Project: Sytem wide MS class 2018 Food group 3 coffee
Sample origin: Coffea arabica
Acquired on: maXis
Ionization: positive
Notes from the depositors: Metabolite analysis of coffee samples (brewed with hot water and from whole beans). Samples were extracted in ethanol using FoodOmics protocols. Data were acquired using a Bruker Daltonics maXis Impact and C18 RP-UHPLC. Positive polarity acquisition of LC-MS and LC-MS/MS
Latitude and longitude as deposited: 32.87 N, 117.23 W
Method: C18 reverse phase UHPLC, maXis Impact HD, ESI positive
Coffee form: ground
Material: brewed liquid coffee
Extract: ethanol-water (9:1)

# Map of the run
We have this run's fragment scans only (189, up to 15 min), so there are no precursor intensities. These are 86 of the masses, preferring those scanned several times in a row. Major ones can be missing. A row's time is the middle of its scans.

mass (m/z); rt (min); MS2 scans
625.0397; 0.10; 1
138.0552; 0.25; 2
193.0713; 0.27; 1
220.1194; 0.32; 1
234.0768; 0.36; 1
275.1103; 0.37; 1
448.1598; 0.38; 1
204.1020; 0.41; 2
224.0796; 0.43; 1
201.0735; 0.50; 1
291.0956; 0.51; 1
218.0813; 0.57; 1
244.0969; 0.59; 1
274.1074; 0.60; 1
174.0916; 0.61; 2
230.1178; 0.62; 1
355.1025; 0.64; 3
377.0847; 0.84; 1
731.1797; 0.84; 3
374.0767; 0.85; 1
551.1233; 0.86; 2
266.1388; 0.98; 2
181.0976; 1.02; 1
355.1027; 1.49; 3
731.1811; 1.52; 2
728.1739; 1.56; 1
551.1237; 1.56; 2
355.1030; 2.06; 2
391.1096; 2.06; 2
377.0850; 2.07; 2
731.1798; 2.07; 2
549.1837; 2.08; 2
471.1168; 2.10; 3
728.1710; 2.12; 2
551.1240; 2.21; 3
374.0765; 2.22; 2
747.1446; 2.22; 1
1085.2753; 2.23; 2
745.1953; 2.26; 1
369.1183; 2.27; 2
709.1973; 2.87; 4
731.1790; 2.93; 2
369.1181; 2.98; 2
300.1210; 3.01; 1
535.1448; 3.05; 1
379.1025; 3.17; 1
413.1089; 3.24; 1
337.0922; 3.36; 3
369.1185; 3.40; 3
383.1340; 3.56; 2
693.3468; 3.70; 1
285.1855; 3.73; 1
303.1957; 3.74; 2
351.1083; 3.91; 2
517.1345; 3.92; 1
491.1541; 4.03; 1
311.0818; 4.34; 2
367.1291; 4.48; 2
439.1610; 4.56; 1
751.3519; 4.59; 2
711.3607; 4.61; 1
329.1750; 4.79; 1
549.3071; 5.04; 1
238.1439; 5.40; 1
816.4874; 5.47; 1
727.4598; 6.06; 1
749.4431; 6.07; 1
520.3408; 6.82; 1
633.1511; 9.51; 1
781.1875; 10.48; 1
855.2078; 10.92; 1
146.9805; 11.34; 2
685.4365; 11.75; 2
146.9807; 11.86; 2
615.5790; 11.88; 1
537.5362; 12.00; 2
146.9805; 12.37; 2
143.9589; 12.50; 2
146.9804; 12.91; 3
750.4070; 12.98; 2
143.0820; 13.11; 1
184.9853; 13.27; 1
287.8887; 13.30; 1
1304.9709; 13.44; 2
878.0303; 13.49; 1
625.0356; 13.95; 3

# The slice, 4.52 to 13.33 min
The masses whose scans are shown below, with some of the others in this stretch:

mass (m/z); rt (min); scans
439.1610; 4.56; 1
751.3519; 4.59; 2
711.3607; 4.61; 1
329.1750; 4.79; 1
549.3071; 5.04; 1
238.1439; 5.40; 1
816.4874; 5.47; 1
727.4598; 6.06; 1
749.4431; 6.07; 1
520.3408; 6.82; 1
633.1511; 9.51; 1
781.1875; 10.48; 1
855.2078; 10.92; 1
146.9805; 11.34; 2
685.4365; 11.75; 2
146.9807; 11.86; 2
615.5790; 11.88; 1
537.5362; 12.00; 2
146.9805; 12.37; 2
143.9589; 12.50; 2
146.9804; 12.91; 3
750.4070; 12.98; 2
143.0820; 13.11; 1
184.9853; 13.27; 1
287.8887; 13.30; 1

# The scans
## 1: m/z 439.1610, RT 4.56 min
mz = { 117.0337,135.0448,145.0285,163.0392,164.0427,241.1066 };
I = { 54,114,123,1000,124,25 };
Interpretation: Likely formula C21H26O10 ([M+H]+, ion C21H27O10+). Estimated probability 0.78.
Assigned peaks: 117.0337: C8H5O+ | 135.0448: C8H7O2+ | 145.0285: C9H5O2+ | 163.0392: C9H7O3+

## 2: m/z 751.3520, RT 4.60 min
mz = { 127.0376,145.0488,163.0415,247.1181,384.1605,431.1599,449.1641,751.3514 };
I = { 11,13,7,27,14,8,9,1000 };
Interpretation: Tentative composition C36H56NaO15+. A better scan would help confirm this. Estimated probability 0.80.
Assigned peaks: 127.0376: C4H8NaO3+ | 247.1181: C11H19O6+ | 449.1641: C17H30NaO12+ | 751.3514: precursor
Possible structures for C36H56O15 [M+Na]+ (probability): C=C1C2CCC3C4(C)CC(OC5OC(CO)C(O)C(OC6OC(CO)C(O)C(O)C6O)C5OC(=O)CC(C)C)CC(C(=O)O)C4CCC3(C2)C1O, p=0.21 | C=C1C2CCC3C4(C)CC(OC5OC(CO)C(OC6OC(CO)C(O)C(O)C6O)C(O)C5OC(=O)CC(C)C)CC(C(=O)O)C4CCC3(C2)C1O, p=0.07 | other, p=0.72

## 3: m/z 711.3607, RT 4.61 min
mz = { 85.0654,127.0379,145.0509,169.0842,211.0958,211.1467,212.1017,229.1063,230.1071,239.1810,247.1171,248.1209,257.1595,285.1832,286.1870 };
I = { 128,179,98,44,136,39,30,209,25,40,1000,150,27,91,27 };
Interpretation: By mass alone: 145.0509 C7H5N4+, 85.0654 C5H9O+. Formula: undetermined. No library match.

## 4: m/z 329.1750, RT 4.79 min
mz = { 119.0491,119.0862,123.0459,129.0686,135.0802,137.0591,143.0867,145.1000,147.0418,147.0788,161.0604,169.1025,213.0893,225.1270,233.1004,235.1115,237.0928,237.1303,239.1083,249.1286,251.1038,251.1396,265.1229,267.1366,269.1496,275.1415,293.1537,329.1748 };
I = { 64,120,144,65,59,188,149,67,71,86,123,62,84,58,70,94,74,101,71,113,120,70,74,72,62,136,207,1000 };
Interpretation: The ion is C20H25O4+.

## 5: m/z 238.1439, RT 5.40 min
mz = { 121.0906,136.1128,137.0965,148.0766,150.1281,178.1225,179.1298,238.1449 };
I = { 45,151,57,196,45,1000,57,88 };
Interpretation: Likely formula C13H19NO3 ([M+H]+, ion C13H20NO3+). Estimated probability 0.85.
Assigned peaks: 136.1128: C9H14N+ | 137.0965: C9H13O+ | 148.0766: C9H10NO+ (loss of C4H10O2) | 150.1281: C10H16N+ (loss of C3H4O3) | 178.1225: C11H16NO+ (loss of C2H4O2) | 238.1449: precursor

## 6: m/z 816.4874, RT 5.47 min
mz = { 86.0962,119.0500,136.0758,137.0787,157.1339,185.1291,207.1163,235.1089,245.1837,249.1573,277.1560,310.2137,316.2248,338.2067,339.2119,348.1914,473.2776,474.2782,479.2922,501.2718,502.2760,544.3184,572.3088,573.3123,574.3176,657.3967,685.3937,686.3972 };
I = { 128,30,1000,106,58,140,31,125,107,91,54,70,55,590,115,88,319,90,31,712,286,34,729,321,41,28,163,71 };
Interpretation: Likely formula C41H65N7O10 ([M+H]+, ion C41H66N7O10+). Estimated probability 0.75.
Assigned peaks: 86.0962: C5H12N+ | 136.0758: C8H10NO+ | 157.1339: C8H17N2O+ | 185.1291: C9H17N2O2+ | 235.1089: C12H15N2O3+ | 277.1560: C15H21N2O3+ | 310.2137: C16H28N3O3+ | 316.2248: C16H26N7+ | 338.2067: C15H26N6O3+• | 473.2776: C25H37N4O5+ | 572.3088: C29H42N5O7+ | 685.3937: C35H53N6O8+

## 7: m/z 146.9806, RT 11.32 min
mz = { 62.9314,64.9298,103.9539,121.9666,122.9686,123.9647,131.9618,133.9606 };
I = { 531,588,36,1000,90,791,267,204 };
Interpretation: Reads as inorganic or metal-containing ion. Estimated probability 0.80.

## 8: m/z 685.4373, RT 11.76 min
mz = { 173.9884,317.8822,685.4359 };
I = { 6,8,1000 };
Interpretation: The ion is C42H63NaO4P+. This ion alone may not settle the call.

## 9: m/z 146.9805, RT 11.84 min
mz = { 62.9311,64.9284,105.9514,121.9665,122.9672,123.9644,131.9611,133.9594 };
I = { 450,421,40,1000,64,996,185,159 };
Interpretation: Reads as inorganic or metal-containing ion. Estimated probability 0.80.

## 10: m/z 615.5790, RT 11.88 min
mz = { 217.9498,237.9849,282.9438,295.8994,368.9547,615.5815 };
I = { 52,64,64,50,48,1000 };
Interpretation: Reads as inorganic or metal-containing ion. Estimated probability 0.65.

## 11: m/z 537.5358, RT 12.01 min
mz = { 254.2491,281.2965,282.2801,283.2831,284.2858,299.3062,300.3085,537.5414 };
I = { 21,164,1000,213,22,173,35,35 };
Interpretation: Tentatively N-[2-(hexadecanoylamino)ethyl]hexadecanamide, CCCCCCCCCCCCCCCC(=O)NCCNC(=O)CCCCCCCCCCCCCCC or a related isomer (C34H68N2O2, [M+H]+). Estimated probability 0.68. Class: Fatty Acyls.
Assigned peaks: 281.2965: C18H37N2+ | 282.2801: C18H36NO+ | 299.3062: C18H39N2O+ | 537.5414: precursor

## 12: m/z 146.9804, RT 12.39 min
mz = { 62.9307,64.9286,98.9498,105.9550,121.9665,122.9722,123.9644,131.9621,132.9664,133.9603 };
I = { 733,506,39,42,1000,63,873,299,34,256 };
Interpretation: Reads as inorganic or metal-containing ion. Estimated probability 0.80.

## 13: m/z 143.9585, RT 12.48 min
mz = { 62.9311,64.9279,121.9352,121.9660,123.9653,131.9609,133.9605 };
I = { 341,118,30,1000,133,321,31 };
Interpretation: Reads as inorganic or metal-containing ion. Estimated probability 0.80.

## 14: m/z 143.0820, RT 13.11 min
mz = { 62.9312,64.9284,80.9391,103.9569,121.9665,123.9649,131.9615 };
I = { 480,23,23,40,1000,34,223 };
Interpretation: Tentative composition C6H11N2O2+. Some main peaks are unassigned, so the spectrum may be mixed.

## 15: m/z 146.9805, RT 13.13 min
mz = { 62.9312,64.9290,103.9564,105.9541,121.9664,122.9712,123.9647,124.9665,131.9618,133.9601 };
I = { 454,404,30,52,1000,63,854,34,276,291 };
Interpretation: Reads as inorganic or metal-containing ion. Estimated probability 0.80.

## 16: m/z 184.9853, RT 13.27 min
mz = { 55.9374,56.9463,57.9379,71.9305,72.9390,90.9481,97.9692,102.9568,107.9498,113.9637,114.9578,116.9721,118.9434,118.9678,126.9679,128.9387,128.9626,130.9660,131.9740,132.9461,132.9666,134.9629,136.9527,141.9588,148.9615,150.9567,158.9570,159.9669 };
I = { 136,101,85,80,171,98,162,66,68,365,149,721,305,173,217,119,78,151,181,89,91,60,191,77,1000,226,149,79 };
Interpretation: Reads as inorganic or metal-containing ion. Estimated probability 0.80.

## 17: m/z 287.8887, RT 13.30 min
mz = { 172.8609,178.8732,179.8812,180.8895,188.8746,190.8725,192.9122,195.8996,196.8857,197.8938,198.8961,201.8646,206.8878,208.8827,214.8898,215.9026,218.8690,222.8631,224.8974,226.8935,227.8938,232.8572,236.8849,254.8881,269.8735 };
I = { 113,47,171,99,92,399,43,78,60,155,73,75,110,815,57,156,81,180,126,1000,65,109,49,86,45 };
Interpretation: Reads as inorganic or metal-containing ion. Estimated probability 0.80.

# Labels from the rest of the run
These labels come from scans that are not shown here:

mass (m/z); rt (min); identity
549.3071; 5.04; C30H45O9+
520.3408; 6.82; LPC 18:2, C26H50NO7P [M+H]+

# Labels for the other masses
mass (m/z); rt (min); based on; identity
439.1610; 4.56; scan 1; probably C21H26O10 [M+H]+
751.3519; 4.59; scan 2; tentatively C36H56NaO15+
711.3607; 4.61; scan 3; unlabelled
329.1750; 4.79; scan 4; probably C20H25O4+
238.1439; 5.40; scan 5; probably C13H19NO3 [M+H]+
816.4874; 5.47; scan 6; probably C41H65N7O10 [M+H]+
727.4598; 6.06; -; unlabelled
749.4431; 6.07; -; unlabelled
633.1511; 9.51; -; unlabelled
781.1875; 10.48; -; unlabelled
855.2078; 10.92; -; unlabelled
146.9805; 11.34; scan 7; probably an inorganic or metal-containing ion
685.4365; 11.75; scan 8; probably C42H63NaO4P+
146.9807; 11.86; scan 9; probably an inorganic or metal-containing ion
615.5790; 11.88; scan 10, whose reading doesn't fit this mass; unlabelled
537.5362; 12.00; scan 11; tentatively N-[2-(hexadecanoylamino)ethyl]hexadecanamide or an isomer, C34H68N2O2 [M+H]+, usually a lab contaminant
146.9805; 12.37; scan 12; probably an inorganic or metal-containing ion
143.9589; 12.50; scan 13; probably an inorganic or metal-containing ion
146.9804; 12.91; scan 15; probably an inorganic or metal-containing ion
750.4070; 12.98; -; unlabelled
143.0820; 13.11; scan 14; tentatively C6H11N2O2+ (the spectrum may be mixed)
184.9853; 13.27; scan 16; probably an inorganic or metal-containing ion
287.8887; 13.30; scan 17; probably an inorganic or metal-containing ion